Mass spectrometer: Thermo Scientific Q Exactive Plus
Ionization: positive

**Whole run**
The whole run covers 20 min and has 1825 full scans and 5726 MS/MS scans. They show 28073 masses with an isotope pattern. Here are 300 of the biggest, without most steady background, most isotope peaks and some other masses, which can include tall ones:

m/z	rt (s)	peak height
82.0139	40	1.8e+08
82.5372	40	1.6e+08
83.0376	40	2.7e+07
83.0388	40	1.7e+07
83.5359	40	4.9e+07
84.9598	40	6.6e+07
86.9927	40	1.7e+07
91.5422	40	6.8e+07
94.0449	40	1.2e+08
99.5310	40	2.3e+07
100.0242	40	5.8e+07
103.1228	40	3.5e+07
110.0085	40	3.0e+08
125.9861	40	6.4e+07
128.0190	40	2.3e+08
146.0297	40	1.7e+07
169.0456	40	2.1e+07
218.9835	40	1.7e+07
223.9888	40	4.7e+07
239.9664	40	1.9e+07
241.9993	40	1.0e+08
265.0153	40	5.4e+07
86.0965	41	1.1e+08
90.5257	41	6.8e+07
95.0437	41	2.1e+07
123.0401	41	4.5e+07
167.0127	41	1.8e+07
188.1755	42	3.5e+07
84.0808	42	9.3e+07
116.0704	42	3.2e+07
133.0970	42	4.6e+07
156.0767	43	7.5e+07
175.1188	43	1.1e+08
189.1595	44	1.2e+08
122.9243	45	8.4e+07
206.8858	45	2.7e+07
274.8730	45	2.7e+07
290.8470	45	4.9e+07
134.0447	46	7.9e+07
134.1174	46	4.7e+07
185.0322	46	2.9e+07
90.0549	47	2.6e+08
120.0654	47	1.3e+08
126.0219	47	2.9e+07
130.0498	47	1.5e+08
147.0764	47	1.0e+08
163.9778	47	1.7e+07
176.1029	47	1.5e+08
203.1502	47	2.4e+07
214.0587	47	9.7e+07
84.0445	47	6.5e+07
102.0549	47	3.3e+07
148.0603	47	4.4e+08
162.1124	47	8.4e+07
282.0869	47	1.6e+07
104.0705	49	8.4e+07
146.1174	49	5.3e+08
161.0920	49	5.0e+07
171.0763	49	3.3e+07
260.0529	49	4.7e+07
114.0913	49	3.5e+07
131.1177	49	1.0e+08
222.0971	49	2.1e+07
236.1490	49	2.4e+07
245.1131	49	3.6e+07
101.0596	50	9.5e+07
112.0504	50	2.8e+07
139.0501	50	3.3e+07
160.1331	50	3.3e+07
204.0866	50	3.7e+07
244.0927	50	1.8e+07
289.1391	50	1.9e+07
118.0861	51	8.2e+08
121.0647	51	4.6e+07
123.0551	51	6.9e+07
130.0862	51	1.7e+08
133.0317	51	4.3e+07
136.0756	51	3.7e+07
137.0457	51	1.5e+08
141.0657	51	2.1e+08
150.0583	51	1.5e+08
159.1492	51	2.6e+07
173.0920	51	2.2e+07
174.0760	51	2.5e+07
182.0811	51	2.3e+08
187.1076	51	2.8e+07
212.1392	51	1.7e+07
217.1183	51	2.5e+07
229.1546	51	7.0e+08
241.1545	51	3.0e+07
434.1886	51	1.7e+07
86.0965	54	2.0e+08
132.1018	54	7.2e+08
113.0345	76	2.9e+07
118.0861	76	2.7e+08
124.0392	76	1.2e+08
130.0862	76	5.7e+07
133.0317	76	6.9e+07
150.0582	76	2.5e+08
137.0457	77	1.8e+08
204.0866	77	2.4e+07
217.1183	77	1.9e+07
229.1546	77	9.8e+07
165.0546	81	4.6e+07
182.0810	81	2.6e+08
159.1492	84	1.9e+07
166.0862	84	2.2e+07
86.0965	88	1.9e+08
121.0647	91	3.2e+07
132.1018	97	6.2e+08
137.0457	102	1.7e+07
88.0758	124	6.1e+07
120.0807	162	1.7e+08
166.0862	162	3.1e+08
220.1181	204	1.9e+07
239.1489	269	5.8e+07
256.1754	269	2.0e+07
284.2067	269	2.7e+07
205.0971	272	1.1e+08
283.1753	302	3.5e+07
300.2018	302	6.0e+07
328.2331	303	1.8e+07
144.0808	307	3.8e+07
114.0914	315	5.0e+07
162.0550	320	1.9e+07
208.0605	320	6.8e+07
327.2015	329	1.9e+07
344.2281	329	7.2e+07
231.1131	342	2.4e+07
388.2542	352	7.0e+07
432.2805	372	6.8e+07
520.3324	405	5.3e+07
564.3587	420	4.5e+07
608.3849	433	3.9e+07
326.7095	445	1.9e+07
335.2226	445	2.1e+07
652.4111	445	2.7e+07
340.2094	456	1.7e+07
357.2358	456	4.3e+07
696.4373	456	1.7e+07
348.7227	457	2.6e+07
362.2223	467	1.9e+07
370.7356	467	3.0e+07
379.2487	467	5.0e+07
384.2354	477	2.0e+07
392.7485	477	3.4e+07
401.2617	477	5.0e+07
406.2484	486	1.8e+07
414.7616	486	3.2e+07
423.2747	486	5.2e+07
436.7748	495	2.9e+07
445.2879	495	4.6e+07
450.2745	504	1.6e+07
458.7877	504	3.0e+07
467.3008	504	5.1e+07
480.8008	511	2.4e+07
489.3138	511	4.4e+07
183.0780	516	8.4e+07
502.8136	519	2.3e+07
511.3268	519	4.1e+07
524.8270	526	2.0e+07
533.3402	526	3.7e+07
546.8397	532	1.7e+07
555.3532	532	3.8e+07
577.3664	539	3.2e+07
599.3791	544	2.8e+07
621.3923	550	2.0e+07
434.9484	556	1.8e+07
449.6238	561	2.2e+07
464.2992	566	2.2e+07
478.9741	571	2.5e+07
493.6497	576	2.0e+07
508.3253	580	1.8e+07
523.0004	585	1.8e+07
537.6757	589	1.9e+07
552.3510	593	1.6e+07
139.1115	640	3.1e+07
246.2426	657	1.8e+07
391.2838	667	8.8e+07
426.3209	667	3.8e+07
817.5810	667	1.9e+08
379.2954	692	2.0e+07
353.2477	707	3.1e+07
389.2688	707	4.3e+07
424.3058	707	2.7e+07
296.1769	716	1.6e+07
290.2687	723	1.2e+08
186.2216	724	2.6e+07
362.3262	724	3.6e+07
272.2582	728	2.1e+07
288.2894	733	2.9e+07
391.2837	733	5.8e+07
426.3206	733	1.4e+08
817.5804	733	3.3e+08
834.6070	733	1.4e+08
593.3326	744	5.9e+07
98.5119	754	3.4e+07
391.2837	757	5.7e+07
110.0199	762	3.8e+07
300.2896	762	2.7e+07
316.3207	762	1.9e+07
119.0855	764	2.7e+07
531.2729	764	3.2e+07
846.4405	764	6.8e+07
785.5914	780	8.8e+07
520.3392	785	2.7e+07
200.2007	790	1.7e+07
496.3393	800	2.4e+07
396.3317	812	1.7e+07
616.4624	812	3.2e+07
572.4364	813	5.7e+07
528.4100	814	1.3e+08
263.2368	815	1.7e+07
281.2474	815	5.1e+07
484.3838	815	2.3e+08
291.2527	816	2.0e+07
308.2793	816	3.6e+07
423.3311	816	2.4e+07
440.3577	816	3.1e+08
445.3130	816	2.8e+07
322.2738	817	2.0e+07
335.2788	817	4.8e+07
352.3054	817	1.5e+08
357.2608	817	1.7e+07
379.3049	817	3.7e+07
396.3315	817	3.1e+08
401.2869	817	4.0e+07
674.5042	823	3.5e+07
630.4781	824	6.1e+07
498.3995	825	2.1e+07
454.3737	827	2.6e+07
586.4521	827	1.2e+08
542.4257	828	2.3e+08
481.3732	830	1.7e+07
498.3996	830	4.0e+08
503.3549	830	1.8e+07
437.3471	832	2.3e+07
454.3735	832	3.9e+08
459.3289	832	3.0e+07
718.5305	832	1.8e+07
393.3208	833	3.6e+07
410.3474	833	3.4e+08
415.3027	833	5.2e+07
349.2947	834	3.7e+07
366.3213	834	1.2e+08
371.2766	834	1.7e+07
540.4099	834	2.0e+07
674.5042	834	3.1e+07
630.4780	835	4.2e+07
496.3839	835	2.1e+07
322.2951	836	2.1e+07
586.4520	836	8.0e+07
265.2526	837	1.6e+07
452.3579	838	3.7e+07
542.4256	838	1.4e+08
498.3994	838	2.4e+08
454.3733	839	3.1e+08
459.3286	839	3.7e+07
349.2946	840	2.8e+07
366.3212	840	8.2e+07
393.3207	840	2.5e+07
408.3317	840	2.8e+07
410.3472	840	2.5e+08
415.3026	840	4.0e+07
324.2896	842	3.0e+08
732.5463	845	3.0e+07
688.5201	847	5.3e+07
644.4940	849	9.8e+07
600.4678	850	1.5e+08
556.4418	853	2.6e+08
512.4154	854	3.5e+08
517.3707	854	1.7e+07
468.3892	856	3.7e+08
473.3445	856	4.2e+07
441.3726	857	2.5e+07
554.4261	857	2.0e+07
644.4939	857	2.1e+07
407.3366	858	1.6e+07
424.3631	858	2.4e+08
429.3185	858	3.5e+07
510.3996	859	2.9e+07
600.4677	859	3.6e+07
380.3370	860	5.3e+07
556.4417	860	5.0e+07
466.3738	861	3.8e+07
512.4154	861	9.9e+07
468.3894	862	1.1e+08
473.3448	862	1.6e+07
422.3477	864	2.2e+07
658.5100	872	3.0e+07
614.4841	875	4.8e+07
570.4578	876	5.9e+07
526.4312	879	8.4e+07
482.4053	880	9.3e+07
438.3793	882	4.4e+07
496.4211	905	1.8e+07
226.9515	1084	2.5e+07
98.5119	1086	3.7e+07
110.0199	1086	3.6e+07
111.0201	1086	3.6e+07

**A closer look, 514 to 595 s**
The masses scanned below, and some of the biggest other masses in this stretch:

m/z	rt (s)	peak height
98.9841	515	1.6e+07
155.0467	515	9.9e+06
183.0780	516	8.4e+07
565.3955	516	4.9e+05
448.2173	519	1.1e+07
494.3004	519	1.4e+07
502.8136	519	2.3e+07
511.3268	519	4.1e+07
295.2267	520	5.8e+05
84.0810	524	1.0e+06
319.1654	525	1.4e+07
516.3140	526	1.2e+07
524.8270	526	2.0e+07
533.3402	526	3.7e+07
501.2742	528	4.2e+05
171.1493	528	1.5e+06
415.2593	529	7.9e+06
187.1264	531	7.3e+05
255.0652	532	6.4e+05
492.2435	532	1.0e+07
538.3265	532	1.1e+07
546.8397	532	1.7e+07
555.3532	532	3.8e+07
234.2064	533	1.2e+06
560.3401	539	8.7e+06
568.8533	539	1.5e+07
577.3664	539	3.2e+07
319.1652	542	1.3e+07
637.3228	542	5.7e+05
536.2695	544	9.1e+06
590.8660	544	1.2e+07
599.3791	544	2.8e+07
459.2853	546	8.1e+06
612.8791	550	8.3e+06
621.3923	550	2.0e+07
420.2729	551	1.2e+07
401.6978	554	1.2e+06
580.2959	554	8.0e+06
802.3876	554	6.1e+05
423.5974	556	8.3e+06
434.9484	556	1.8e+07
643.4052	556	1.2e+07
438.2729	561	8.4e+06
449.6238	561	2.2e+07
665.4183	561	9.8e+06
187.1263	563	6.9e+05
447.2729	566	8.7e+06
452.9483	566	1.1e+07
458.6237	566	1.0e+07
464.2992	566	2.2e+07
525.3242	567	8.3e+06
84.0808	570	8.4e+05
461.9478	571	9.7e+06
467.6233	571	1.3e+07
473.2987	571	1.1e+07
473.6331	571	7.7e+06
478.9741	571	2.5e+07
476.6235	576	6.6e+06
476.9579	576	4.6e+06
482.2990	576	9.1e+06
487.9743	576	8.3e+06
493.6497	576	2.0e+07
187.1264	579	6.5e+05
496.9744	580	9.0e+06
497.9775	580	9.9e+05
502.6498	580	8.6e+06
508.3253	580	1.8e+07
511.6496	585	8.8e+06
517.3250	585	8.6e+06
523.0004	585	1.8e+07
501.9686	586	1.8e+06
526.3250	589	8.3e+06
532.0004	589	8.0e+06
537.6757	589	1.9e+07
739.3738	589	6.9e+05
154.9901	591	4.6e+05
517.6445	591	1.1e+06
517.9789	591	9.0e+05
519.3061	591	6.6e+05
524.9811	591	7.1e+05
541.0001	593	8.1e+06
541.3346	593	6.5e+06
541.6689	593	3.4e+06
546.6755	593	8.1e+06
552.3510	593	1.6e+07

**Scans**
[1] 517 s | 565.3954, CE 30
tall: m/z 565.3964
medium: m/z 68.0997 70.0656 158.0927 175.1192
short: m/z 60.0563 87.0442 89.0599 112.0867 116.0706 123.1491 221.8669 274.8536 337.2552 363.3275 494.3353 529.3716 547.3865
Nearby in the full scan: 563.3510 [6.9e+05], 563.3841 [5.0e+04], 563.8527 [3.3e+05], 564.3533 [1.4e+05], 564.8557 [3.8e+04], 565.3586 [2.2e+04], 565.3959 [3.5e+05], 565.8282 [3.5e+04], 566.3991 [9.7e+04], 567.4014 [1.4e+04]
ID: [M+H]+ of C30H52N4O6; a weak lead is Arg-CA, CC(CCC(=O)NC(CCCNC(=N)N)C(=O)O)C1CCC2C3C(O)CC4CC(O)CCC4(C)C3CC(O)C12C or something close to it. Estimated probability 0.69. Likely class: Steroids and steroid derivatives.
Fragment ions:
  70.0656 C4H8N+
  87.0442 C4H7O2+
  112.0867 C5H10N3+
  116.0706 C5H10NO2+
  158.0927 C6H12N3O2+
  175.1192 C6H15N4O2+
  494.3353 C27H46N2O6+•
  547.3865 C30H51N4O5+ (loss of H2O)
  565.3964 C30H53N4O6+ (precursor)
Chance of each structure for C30H52N4O6 [M+H]+:
  Arg-CA, CC(CCC(=O)NC(CCCNC(=N)N)C(=O)O)C1CCC2C3C(O)CC4CC(O)CCC4(C)C3CC(O)C12C (0.10)
  CC(CCC(=O)NC(N)=NCCCC(N)C(=O)O)C1CCC2C3C(O)CC4CC(O)CCC4(C)C3CC(O)C12C (0.06)
  none of these (0.84)

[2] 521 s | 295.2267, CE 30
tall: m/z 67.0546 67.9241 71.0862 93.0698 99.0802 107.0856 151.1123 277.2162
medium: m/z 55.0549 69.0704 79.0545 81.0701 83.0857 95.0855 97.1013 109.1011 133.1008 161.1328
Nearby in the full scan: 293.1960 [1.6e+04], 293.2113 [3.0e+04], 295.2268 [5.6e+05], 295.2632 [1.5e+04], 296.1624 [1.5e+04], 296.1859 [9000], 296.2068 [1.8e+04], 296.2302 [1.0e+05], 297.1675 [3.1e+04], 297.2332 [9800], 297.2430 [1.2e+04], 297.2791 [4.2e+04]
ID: C18H31O3+; most likely C18H30O3 as [M+H]+. No structure assigned. Estimated probability 0.95. Likely class: Fatty Acyls.
Fragment ions:
  55.0549 C4H7+
  67.0546 C5H7+
  69.0704 C5H9+
  71.0862 C5H11+
  79.0545 C6H7+
  81.0701 C6H9+
  83.0857 C6H11+
  93.0698 C7H9+
  95.0855 C7H11+
  97.1013 C7H13+ (loss of C11H18O3)
  99.0802 C6H11O+ (loss of C12H20O2)
  107.0856 C8H11+ (loss of C10H20O3)
  109.1011 C8H13+ (loss of C10H18O3)
  151.1123 C10H15O+ (loss of C8H16O2)
  161.1328 C12H17+ (loss of C6H14O3)
  277.2162 C18H29O2+ (loss of H2O)

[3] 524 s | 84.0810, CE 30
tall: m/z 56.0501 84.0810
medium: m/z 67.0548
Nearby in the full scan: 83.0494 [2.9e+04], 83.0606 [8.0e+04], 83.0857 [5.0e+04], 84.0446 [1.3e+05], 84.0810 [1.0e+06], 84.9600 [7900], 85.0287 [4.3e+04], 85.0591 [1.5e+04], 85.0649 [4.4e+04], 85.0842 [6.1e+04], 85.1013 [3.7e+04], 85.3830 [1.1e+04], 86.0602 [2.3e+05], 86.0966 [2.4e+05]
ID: C5H10N+; most likely C5H9N as [M+H]+. No structure assigned. Estimated probability 0.74.
Fragment ions:
  56.0501 C3H6N+ (loss of C2H4)
  67.0548 C5H7+ (loss of NH3)
  84.0810 C5H10N+ (precursor)
Chance of each structure for C5H11NO [M+H-H2O]+:
  Prolinol, OCC1CCCN1 (0.18)
  none of these (0.82)

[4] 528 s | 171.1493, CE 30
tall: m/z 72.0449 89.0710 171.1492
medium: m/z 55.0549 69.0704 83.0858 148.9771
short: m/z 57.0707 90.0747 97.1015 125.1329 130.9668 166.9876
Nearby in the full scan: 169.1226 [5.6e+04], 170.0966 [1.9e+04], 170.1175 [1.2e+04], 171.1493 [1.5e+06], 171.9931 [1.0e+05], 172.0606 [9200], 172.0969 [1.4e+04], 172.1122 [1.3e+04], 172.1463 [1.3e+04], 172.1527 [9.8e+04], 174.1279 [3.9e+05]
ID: C9H19N2O+; most likely C9H18N2O as [M+H]+. No structure assigned. Estimated probability 0.90.
Fragment ions:
  55.0549 C4H7+ (loss of C5H12N2O)
  69.0704 C5H9+ (loss of C4H10N2O)
  72.0449 C3H6NO+ (loss of C6H13N)
  83.0858 C6H11+ (loss of C3H8N2O)
  89.0710 C3H9N2O+ (loss of C6H10)
  171.1492 C9H19N2O+ (precursor)
Chance of each structure for C9H18N2O [M+H]+:
  3-Cyclohexyl-1,1-dimethylurea, CN(C)C(=O)NC1CCCCC1 (0.28)
  none of these (0.72)

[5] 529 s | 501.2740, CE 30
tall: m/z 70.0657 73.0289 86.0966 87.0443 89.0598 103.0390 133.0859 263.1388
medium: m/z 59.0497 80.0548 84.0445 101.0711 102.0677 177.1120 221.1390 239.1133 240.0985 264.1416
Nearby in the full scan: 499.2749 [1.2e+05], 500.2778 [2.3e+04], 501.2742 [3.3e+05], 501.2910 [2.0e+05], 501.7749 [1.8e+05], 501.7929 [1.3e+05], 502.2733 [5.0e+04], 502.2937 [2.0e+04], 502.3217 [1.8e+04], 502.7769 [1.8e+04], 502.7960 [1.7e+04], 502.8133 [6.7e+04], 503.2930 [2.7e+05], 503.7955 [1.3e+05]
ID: By mass alone: 103.0390 C4H7O3+, 101.0711 C4H9N2O+, 89.0598 C4H9O2+, 87.0443 C4H7O2+, 86.0966 C5H12N+, 84.0445 C4H6NO+, 73.0289 C3H5O2+, 70.0657 C4H8N+, 59.0497 C3H7O+. Often a marker: 89.0598 (polyethylene glycol unit), 86.0966 (leucine or isoleucine immonium), 84.0445 (glutamate or glutamine fragment); isomers are possible. Formula candidates: C23H41N4O6S+ 0.39. The spectrum may be mixed.

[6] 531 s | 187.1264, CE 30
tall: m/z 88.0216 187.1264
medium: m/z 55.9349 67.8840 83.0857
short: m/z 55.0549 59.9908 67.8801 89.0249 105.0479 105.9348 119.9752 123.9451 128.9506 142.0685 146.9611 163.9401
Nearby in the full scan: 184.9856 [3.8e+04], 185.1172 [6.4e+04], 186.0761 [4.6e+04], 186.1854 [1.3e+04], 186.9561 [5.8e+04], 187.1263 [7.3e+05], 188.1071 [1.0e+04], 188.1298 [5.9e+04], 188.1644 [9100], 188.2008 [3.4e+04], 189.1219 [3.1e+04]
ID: [M+H]+ of C9H18N2S; a weak lead is 3-cyclohexyl-1,1-dimethylthiourea, CN(C)C(=S)NC1CCCCC1 or something close to it. Estimated probability 0.52.
Fragment ions:
  83.0857 C6H11+ (loss of C3H8N2S)
  88.0216 C3H6NS+ (loss of C6H13N)
  187.1264 C9H19N2S+ (precursor)
Chance of each structure for C9H18N2S [M+H]+:
  3-cyclohexyl-1,1-dimethylthiourea, CN(C)C(=S)NC1CCCCC1 (0.46)
  none of these (0.54)

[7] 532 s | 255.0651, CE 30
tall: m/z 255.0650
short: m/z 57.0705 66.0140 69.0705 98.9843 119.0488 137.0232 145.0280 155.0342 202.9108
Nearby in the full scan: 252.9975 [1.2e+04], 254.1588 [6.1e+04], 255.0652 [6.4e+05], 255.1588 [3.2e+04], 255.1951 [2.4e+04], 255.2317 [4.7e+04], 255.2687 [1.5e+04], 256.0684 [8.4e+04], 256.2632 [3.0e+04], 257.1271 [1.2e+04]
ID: Tentatively 7,4'-Dihydroxyflavone, O=c1cc(-c2ccc(O)cc2)oc2cc(O)ccc12 (C15H10O4, [M+H]+). Estimated probability 0.56. Likely class: Flavonoids.
Fragment ions:
  119.0488 C8H7O+ (loss of C7H4O3)
  137.0232 C7H5O3+ (loss of C8H6O)
  145.0280 C9H5O2+ (loss of C6H6O2)
  155.0342 C7H7O4+ (loss of C8H4)
  255.0650 C15H11O4+ (precursor)
Chance of each structure for C15H10O4 [M+H]+:
  7,4'-Dihydroxyflavone, O=c1cc(-c2ccc(O)cc2)oc2cc(O)ccc12 (0.56)
  6,4'-Dihydroxyflavone, O=c1cc(-c2ccc(O)cc2)oc2ccc(O)cc12 (0.15)
  7,3'-Dihydroxyflavone, O=c1cc(-c2cccc(O)c2)oc2cc(O)ccc12 (0.05)
  none of these (0.24)

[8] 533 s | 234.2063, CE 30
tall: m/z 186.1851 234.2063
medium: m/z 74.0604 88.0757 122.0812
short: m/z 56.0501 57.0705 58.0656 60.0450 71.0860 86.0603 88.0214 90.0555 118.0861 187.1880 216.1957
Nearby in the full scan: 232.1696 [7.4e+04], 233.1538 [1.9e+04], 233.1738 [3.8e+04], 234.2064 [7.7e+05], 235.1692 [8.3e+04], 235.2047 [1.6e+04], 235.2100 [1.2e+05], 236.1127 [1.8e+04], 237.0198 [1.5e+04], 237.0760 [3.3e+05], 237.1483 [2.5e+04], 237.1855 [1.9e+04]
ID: Tentatively N,N-bis(2-hydroxyethyl)octan-1-amine oxide, CCCCCCCC[N+]([O-])(CCO)CCO (C12H27NO3, [M+H]+). Estimated probability 0.53. Likely class: Organonitrogen compounds.
Fragment ions:
  56.0501 C3H6N+
  57.0705 C4H9+ (loss of C8H19NO3)
  58.0656 C3H8N+ (loss of C9H20O3)
  71.0860 C5H11+ (loss of C7H17NO3)
  74.0604 C3H8NO+ (loss of C9H20O2)
  86.0603 C4H8NO+
  88.0757 C4H10NO+ (loss of C8H18O2)
  118.0861 C5H12NO2+ (loss of C7H16O)
  122.0812 C4H12NO3+ (loss of C8H16)
  186.1851 C11H24NO+ (loss of CH4O2)
  216.1957 C12H26NO2+ (loss of H2O)
  234.2063 C12H28NO3+ (precursor)
Chance of each structure for C12H27NO3 [M+H]+:
  N,N-bis(2-hydroxyethyl)octan-1-amine oxide, CCCCCCCC[N+]([O-])(CCO)CCO (0.53)
  CCCCC(CC)C[N+]([O-])(CCO)CCO (in silico) (0.03)
  none of these (0.44)

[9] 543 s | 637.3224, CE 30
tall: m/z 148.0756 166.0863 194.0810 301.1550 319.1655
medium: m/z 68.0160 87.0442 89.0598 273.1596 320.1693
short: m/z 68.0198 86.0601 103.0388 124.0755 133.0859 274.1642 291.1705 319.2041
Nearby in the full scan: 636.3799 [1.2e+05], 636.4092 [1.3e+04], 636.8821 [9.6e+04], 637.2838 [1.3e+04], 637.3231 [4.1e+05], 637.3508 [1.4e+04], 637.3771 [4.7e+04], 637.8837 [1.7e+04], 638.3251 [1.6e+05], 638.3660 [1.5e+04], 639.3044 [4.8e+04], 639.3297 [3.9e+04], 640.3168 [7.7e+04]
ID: Best ion formula, uncertain: C34H45N4O8+. Estimated probability 0.51.
Fragment ions:
  87.0442 C4H7O2+
  148.0756 C9H10NO+
  166.0863 C9H12NO2+
  194.0810 C10H12NO3+
  273.1596 C16H21N2O2+
  291.1705 C16H23N2O3+
  301.1550 C17H21N2O3+
  319.1655 C17H23N2O4+

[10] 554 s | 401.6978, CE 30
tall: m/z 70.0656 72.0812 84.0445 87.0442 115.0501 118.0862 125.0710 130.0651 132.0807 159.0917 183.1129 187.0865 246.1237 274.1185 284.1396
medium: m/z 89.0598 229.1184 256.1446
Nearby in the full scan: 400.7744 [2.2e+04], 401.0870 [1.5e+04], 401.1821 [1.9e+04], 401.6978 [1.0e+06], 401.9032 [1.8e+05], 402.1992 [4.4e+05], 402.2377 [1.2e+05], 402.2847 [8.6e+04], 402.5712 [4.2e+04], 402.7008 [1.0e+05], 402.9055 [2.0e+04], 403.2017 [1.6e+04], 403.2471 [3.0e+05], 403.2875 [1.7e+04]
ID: By mass alone: 159.0917 C10H11N2+, 132.0807 C9H10N+, 130.0651 C9H8N+, 125.0710 C6H9N2O+, 118.0862 C5H12NO2+, 115.0501 C4H7N2O2+, 89.0598 C4H9O2+, 87.0442 C4H7O2+, 84.0445 C4H6NO+, 72.0812 C4H10N+, 70.0656 C4H8N+. Often a marker: 159.0917 (tryptophan immonium), 130.0651 (indole methylene), 89.0598 (polyethylene glycol unit); isomers are possible.

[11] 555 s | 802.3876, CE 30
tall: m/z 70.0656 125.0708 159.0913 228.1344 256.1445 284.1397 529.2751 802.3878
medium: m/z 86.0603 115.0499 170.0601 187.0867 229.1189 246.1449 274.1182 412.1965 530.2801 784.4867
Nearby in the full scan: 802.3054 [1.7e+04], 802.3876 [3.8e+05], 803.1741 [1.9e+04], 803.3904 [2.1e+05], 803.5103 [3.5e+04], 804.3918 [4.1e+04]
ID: C40H52N9O9+; most likely C40H51N9O9 as [M+H]+. No structure assigned. Estimated probability 0.89.
Fragment ions:
  70.0656 C4H8N+
  86.0603 C4H8NO+
  115.0499 C4H7N2O2+
  125.0708 C6H9N2O+
  159.0913 C10H11N2+
  170.0601 C11H8NO+
  187.0867 C11H11N2O+
  228.1344 C10H18N3O3+
  246.1449 C10H20N3O4+
  256.1445 C15H18N3O+
  274.1182 C14H16N3O3+
  284.1397 C16H18N3O2+
  802.3878 C40H52N9O9+ (precursor)
Chance of each structure for C40H51N9O9 [M+H]+:
  CC(C)C(NC(=O)C(CCC(N)=O)NC(=O)C(Cc1c[nH]c2ccccc12)NC(=O)C1CCCN1C(=O)C(Cc1c[nH]c2ccccc12)NC(=O)C(N)CO)C(=O)O (in silico) (0.12)
  none of these (0.88)

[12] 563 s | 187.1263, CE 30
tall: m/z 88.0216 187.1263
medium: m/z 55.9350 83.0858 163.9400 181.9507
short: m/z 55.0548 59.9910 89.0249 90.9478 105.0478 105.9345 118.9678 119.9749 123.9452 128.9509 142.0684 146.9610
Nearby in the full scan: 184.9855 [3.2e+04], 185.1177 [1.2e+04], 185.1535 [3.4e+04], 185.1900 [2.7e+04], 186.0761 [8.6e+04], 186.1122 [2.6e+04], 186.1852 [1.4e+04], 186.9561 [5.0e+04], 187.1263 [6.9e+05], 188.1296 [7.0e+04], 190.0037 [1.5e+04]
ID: [M+H]+ of C9H18N2S; a weak lead is 3-cyclohexyl-1,1-dimethylthiourea, CN(C)C(=S)NC1CCCCC1 or something close to it. Estimated probability 0.52.
Fragment ions:
  83.0858 C6H11+ (loss of C3H8N2S)
  88.0216 C3H6NS+ (loss of C6H13N)
  142.0684 C7H12NS+ (loss of C2H7N)
  187.1263 C9H19N2S+ (precursor)
Chance of each structure for C9H18N2S [M+H]+:
  3-cyclohexyl-1,1-dimethylthiourea, CN(C)C(=S)NC1CCCCC1 (0.47)
  none of these (0.53)

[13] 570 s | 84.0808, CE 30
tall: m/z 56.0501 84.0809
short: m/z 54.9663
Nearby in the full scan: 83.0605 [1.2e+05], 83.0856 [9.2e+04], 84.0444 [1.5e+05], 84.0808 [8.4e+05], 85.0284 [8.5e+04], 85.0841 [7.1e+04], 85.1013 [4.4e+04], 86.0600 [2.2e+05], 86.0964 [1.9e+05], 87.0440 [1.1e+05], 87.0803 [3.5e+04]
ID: Ion formula C5H10N+; adduct and structure open. This scan alone may not settle the call. Estimated probability 0.98.
Fragment ions:
  56.0501 C3H6N+ (loss of C2H4)
  84.0809 C5H10N+ (precursor)
Chance of each structure for C5H11NO [M+H-H2O]+:
  Prolinol, OCC1CCCN1 (0.16)
  none of these (0.84)

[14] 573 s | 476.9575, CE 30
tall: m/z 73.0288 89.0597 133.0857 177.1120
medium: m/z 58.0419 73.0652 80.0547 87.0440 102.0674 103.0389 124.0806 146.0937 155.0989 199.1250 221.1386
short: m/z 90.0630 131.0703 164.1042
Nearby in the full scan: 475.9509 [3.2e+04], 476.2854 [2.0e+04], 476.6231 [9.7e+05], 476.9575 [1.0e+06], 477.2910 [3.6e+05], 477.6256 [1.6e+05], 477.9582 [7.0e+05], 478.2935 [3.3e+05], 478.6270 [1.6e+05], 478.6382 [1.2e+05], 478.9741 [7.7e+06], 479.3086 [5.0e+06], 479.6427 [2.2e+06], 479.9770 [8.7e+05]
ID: By mass alone: 103.0389 C4H7O3+, 89.0597 C4H9O2+, 87.0440 C4H7O2+, 73.0652 C4H9O+, 73.0288 C3H5O2+. Often a marker: 89.0597 (polyethylene glycol unit); isomers are possible. The spectrum may be mixed.

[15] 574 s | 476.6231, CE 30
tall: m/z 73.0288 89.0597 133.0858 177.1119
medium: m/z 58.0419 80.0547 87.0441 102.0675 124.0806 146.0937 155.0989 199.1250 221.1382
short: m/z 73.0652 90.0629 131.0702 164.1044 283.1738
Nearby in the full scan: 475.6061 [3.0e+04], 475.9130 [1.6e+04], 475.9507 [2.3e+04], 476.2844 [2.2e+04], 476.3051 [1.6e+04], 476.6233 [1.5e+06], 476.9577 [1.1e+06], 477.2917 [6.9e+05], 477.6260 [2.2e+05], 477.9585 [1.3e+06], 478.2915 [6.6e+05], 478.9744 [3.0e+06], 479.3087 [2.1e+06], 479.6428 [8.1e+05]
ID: Likely multiply charged ion. Another ion of the same compound would help confirm this. Estimated probability 0.90. The spectrum may be mixed.

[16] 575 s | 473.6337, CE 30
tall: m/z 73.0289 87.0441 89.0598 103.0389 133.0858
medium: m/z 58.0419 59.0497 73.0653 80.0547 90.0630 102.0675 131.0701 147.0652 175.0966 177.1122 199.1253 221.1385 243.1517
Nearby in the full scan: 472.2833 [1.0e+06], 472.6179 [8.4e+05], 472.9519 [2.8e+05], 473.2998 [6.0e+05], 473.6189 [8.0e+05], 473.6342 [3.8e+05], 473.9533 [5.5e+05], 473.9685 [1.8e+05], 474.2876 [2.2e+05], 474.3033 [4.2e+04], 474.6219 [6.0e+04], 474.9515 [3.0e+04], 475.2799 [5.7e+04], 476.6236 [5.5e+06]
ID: By mass alone: 147.0652 C6H11O4+, 131.0701 C6H11O3+, 103.0389 C4H7O3+, 89.0598 C4H9O2+, 87.0441 C4H7O2+, 73.0653 C4H9O+, 73.0289 C3H5O2+, 59.0497 C3H7O+. Often a marker: 89.0598 (polyethylene glycol unit); isomers are possible. The spectrum may be mixed.

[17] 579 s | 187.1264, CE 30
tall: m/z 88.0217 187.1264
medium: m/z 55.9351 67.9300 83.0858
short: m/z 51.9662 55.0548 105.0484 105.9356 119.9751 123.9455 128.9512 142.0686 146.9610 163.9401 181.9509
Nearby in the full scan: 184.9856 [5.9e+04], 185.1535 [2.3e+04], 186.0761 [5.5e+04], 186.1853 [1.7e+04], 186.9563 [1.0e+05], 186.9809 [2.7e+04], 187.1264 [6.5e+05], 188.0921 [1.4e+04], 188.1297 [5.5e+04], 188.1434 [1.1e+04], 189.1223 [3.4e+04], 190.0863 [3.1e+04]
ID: [M+H]+ of C9H18N2S; a weak lead is 3-cyclohexyl-1,1-dimethylthiourea, CN(C)C(=S)NC1CCCCC1 or something close to it. Estimated probability 0.52.
Fragment ions:
  55.0548 C4H7+ (loss of C5H12N2S)
  83.0858 C6H11+ (loss of C3H8N2S)
  88.0217 C3H6NS+ (loss of C6H13N)
  187.1264 C9H19N2S+ (precursor)
Chance of each structure for C9H18N2S [M+H]+:
  3-cyclohexyl-1,1-dimethylthiourea, CN(C)C(=S)NC1CCCCC1 (0.47)
  none of these (0.53)

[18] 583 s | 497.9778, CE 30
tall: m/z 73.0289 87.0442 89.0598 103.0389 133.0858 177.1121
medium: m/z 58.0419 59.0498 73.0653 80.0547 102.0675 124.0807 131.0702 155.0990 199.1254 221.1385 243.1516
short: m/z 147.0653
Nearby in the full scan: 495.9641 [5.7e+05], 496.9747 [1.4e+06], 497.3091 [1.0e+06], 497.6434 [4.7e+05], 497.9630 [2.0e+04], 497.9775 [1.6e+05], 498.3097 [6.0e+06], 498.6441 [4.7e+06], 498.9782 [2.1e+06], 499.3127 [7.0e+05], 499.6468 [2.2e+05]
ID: By mass alone: 131.0702 C6H11O3+, 103.0389 C4H7O3+, 89.0598 C4H9O2+, 87.0442 C4H7O2+, 73.0653 C4H9O+, 73.0289 C3H5O2+, 59.0498 C3H7O+. Often a marker: 89.0598 (polyethylene glycol unit); isomers are possible. The spectrum may be mixed.

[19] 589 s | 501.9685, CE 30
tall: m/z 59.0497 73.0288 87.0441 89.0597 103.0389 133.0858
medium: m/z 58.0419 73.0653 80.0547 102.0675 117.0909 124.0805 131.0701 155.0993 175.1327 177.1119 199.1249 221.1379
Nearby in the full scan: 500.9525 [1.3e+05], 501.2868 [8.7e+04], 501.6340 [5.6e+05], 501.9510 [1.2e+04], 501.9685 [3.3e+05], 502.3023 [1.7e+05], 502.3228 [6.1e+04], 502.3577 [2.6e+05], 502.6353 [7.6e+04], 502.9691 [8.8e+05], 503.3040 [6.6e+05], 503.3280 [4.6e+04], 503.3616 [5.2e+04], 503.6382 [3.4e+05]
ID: By mass alone: 131.0701 C6H11O3+, 117.0909 C6H13O2+, 103.0389 C4H7O3+, 89.0597 C4H9O2+, 87.0441 C4H7O2+, 73.0653 C4H9O+, 73.0288 C3H5O2+, 59.0497 C3H7O+. Often a marker: 89.0597 (polyethylene glycol unit); isomers are possible. The spectrum may be mixed.

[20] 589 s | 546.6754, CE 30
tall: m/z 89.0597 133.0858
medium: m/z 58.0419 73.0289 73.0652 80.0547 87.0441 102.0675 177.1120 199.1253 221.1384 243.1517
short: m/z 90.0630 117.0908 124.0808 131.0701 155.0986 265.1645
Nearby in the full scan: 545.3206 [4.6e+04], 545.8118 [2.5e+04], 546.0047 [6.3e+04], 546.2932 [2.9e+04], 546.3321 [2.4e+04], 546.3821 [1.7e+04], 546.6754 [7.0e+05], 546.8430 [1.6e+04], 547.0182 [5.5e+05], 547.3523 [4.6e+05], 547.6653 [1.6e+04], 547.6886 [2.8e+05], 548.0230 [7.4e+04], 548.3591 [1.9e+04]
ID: Likely multiply charged ion. Another ion of the same compound would help confirm this. Estimated probability 0.90. The spectrum may be mixed.

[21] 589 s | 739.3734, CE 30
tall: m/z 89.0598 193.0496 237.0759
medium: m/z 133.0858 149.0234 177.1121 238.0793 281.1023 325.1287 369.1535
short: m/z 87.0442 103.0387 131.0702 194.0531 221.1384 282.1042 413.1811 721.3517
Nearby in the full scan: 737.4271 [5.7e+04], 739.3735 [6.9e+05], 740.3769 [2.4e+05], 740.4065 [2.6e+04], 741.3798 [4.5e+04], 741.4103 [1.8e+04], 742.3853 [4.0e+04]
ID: Best ion formula, uncertain: C34H59O17+. Estimated probability 0.66.
Fragment ions:
  87.0442 C4H7O2+
  89.0598 C4H9O2+
  149.0234 C8H5O3+
  177.1121 C8H17O4+
  193.0496 C10H9O4+
  237.0759 C12H13O5+
  281.1023 C14H17O6+
  325.1287 C16H21O7+
  369.1535 C18H25O8+

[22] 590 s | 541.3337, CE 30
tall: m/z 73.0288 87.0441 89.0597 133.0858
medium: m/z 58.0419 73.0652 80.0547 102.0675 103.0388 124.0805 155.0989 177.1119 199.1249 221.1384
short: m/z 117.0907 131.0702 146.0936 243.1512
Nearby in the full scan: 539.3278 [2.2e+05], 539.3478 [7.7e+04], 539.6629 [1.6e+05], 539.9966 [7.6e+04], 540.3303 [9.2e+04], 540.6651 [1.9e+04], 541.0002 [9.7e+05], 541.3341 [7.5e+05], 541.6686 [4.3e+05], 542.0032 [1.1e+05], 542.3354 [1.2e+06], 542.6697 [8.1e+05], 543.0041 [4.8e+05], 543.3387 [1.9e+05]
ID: By mass alone: 103.0388 C4H7O3+, 89.0597 C4H9O2+, 87.0441 C4H7O2+, 73.0652 C4H9O+, 73.0288 C3H5O2+. Often a marker: 89.0597 (polyethylene glycol unit); isomers are possible. The spectrum may be mixed.

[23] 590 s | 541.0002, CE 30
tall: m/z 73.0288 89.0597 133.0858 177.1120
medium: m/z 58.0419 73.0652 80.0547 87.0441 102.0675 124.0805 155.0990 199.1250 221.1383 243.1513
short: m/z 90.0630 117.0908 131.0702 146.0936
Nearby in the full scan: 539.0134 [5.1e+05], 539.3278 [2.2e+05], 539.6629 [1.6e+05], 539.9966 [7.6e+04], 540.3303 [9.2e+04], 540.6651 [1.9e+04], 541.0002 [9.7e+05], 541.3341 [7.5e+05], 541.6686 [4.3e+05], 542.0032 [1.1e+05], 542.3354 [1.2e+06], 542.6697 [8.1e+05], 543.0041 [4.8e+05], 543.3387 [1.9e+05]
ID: Likely multiply charged ion. Another ion of the same compound would help confirm this. Estimated probability 0.90. The spectrum may be mixed.

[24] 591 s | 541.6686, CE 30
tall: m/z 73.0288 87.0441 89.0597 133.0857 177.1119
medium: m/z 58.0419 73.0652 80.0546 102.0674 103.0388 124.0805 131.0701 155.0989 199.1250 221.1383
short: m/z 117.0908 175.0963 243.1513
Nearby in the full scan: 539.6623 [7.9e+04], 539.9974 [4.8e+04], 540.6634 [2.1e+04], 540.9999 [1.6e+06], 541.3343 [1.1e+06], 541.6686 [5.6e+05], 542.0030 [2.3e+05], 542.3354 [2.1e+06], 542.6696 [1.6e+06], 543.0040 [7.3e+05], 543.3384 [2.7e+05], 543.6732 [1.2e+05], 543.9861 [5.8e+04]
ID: By mass alone: 131.0701 C6H11O3+, 103.0388 C4H7O3+, 89.0597 C4H9O2+, 87.0441 C4H7O2+, 73.0652 C4H9O+, 73.0288 C3H5O2+. Often a marker: 89.0597 (polyethylene glycol unit); isomers are possible. The spectrum may be mixed.

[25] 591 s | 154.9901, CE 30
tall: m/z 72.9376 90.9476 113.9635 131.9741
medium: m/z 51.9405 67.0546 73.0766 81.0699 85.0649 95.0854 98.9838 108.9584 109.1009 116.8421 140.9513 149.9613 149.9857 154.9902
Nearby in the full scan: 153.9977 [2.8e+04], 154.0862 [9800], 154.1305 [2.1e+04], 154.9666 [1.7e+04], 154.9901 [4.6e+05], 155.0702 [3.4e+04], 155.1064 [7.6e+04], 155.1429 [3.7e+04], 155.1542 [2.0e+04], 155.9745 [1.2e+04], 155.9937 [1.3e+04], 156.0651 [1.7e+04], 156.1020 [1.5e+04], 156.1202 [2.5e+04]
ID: Likely inorganic or metal-containing ion. Estimated probability 0.80.

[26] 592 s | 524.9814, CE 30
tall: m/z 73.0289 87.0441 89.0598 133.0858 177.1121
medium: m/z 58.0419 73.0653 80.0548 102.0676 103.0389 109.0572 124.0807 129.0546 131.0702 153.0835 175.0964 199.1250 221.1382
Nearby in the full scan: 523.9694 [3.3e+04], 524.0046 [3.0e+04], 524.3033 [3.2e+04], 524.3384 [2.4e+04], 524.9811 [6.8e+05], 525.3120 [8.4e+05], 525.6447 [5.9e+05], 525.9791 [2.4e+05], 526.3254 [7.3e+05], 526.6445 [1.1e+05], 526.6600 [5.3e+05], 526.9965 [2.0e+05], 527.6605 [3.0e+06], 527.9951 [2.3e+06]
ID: By mass alone: 131.0702 C6H11O3+, 129.0546 C6H9O3+, 103.0389 C4H7O3+, 89.0598 C4H9O2+, 87.0441 C4H7O2+, 73.0653 C4H9O+, 73.0289 C3H5O2+. Often a marker: 89.0598 (polyethylene glycol unit); isomers are possible. The spectrum may be mixed.

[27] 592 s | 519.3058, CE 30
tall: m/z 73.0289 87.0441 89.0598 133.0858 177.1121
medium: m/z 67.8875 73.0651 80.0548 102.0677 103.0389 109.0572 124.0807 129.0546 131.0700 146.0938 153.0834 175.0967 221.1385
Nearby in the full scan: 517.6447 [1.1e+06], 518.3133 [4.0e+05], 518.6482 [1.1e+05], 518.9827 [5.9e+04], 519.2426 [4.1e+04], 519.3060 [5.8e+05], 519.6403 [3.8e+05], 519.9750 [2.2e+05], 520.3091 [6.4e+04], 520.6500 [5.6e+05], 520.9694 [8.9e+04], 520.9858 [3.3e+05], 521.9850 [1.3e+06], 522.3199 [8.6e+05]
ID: Best ion formula, uncertain: C28H43N2O7+. This spectrum alone may not be enough to confirm it. Estimated probability 0.78. The spectrum may be mixed.
Fragment ions:
  73.0289 C3H5O2+
  73.0651 C4H9O+
  87.0441 C4H7O2+
  103.0389 C4H7O3+
  129.0546 C6H9O3+
  131.0700 C6H11O3+
  175.0967 C8H15O4+
Chance of each structure for C28H42N2O7 [M+H]+:
  CC(C)(c1ccc(OCC(O)CO)cc1)c1ccc(OCC(O)COC(=O)NCCCCCCN)cc1 (in silico) (0.16)
  none of these (0.84)

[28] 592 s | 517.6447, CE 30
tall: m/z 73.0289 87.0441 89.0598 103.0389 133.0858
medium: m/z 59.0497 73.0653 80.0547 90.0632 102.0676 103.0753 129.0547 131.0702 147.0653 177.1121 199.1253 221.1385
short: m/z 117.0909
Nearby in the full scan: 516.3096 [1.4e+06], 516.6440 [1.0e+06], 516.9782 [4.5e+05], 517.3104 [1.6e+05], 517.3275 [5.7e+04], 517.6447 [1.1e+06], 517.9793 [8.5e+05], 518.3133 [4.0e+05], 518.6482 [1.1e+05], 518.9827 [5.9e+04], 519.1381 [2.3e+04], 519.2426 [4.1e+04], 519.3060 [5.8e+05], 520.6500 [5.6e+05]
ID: By mass alone: 147.0653 C6H11O4+, 131.0702 C6H11O3+, 129.0547 C6H9O3+, 103.0753 C5H11O2+, 103.0389 C4H7O3+, 89.0598 C4H9O2+, 87.0441 C4H7O2+, 73.0653 C4H9O+, 73.0289 C3H5O2+, 59.0497 C3H7O+. Often a marker: 89.0598 (polyethylene glycol unit); isomers are possible. The spectrum may be mixed.

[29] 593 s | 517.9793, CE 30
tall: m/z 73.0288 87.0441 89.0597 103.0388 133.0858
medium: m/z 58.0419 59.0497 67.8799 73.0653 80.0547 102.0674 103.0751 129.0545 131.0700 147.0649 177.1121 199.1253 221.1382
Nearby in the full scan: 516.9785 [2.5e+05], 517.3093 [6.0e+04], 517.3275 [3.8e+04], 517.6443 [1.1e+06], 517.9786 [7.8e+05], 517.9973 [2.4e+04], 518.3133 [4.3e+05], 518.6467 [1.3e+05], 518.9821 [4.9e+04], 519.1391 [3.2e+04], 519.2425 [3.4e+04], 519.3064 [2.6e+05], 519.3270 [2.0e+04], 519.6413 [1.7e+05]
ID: By mass alone: 131.0700 C6H11O3+, 129.0545 C6H9O3+, 103.0751 C5H11O2+, 103.0388 C4H7O3+, 89.0597 C4H9O2+, 87.0441 C4H7O2+, 73.0653 C4H9O+, 73.0288 C3H5O2+, 59.0497 C3H7O+. Often a marker: 89.0597 (polyethylene glycol unit); isomers are possible. The spectrum may be mixed.

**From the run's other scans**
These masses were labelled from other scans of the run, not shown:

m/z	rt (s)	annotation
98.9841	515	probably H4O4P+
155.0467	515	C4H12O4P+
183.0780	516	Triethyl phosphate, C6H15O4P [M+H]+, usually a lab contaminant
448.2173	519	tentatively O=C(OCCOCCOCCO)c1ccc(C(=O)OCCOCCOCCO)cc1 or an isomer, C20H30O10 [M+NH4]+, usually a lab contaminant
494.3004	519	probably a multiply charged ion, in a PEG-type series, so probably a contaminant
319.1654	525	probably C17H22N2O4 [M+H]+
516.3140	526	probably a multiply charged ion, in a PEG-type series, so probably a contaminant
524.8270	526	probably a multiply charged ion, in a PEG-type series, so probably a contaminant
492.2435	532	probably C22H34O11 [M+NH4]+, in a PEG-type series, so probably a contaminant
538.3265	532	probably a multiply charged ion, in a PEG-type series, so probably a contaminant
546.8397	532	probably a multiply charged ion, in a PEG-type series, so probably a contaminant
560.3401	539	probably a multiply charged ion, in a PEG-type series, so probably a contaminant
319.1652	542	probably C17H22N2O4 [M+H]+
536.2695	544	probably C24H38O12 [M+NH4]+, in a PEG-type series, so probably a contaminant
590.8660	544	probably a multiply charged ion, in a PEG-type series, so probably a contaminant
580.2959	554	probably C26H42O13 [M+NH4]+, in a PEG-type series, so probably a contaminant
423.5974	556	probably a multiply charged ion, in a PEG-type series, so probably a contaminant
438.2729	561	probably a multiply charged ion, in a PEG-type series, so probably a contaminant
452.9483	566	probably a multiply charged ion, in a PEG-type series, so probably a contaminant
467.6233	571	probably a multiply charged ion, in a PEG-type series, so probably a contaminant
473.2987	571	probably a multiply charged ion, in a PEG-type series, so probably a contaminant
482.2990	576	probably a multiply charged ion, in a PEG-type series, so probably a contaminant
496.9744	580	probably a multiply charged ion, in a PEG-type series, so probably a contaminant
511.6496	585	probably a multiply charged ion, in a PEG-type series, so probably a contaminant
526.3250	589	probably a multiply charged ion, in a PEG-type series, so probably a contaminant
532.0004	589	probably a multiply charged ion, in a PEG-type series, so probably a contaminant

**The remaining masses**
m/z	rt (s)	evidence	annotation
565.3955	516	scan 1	tentatively Arg-CA or an isomer, C30H52N4O6 [M+H]+
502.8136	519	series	probably a PEG-type polymer or detergent, in a series 44.026 Da apart in neutral mass
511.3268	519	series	probably a PEG-type polymer or detergent, in a series 44.026 Da apart in neutral mass
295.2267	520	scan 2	probably C18H30O3 [M+H]+
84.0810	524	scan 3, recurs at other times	probably C5H9N [M+H]+ (perhaps background, or a peak's tail)
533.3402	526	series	probably a PEG-type polymer or detergent, in a series 44.026 Da apart in neutral mass
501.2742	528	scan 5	unassigned
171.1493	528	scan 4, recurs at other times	probably C9H18N2O [M+H]+ (perhaps background, or a peak's tail)
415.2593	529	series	probably a PEG-type polymer or detergent, in a series 44.026 Da apart in neutral mass
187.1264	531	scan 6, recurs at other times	tentatively 3-cyclohexyl-1,1-dimethylthiourea or an isomer, C9H18N2S [M+H]+ (perhaps background, or a peak's tail)
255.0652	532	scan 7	tentatively 7,4'-Dihydroxyflavone, C15H10O4 [M+H]+
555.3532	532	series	probably a PEG-type polymer or detergent, in a series 44.026 Da apart in neutral mass
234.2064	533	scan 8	tentatively N,N-bis(2-hydroxyethyl)octan-1-amine oxide, C12H27NO3 [M+H]+, usually a lab contaminant
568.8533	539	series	probably a PEG-type polymer or detergent, in a series 44.026 Da apart in neutral mass
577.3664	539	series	probably a PEG-type polymer or detergent, in a series 44.026 Da apart in neutral mass
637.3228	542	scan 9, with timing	probably [2M+H]+ of the molecule that gives 319.1652 (C17H22N2O4)
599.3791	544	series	probably a PEG-type polymer or detergent, in a series 44.026 Da apart in neutral mass
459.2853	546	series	probably a PEG-type polymer or detergent, in a series 44.026 Da apart in neutral mass
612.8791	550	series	probably a PEG-type polymer or detergent, in a series 44.026 Da apart in neutral mass
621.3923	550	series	probably a PEG-type polymer or detergent, in a series 44.026 Da apart in neutral mass
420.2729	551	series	probably a PEG-type polymer or detergent, in a series 44.026 Da apart in neutral mass
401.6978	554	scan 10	unassigned
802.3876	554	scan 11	probably C40H51N9O9 [M+H]+
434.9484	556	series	probably a PEG-type polymer or detergent, in a series 44.026 Da apart in neutral mass
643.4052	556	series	probably a PEG-type polymer or detergent, in a series 44.026 Da apart in neutral mass
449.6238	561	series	probably a PEG-type polymer or detergent, in a series 44.026 Da apart in neutral mass
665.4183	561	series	probably a PEG-type polymer or detergent, in a series 44.026 Da apart in neutral mass
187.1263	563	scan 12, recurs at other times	tentatively 3-cyclohexyl-1,1-dimethylthiourea or an isomer, C9H18N2S [M+H]+ (perhaps background, or a peak's tail)
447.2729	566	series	probably a PEG-type polymer or detergent, in a series 44.026 Da apart in neutral mass
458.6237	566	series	probably a PEG-type polymer or detergent, in a series 44.026 Da apart in neutral mass
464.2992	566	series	probably a PEG-type polymer or detergent, in a series 44.026 Da apart in neutral mass
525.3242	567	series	probably a PEG-type polymer or detergent, in a series 44.026 Da apart in neutral mass
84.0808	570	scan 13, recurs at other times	probably C5H10N+ (perhaps background, or a peak's tail)
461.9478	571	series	probably a PEG-type polymer or detergent, in a series 44.026 Da apart in neutral mass
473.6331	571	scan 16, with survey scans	probably an isotope peak of 473.2987
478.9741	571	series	probably a PEG-type polymer or detergent, in a series 44.026 Da apart in neutral mass
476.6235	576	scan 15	probably a multiply charged ion, in a PEG-type series, so probably a contaminant
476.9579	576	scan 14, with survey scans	probably an isotope peak of 476.6235
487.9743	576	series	probably a PEG-type polymer or detergent, in a series 44.026 Da apart in neutral mass
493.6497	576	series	probably a PEG-type polymer or detergent, in a series 44.026 Da apart in neutral mass
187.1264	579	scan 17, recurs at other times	tentatively 3-cyclohexyl-1,1-dimethylthiourea or an isomer, C9H18N2S [M+H]+ (perhaps background, or a peak's tail)
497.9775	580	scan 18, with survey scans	probably an isotope peak of 496.9744
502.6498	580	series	probably a PEG-type polymer or detergent, in a series 44.026 Da apart in neutral mass
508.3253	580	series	probably a PEG-type polymer or detergent, in a series 44.026 Da apart in neutral mass
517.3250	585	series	probably a PEG-type polymer or detergent, in a series 44.026 Da apart in neutral mass
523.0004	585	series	probably a PEG-type polymer or detergent, in a series 44.026 Da apart in neutral mass
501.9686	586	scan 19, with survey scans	probably an isotope peak of 501.6342
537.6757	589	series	probably a PEG-type polymer or detergent, in a series 44.026 Da apart in neutral mass
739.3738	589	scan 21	tentatively C34H59O17+
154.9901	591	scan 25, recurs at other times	probably an inorganic or metal-containing ion (perhaps background, or a peak's tail)
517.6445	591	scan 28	unassigned
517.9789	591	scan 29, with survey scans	probably an isotope peak of 517.6445
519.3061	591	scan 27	tentatively C28H43N2O7+ (the spectrum may be mixed)
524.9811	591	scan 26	unassigned
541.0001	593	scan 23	probably a multiply charged ion, in a PEG-type series, so probably a contaminant
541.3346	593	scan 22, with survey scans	probably an isotope peak of 541.0001
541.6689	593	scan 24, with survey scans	probably an isotope peak of 541.0001
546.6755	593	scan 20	probably a multiply charged ion, in a PEG-type series, so probably a contaminant
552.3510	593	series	probably a PEG-type polymer or detergent, in a series 44.026 Da apart in neutral mass

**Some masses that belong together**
- At 542 s, 2 masses probably come from one molecule, C17H22N2O4: 319.1652 [M+H]+ and 637.3228 [2M+H]+.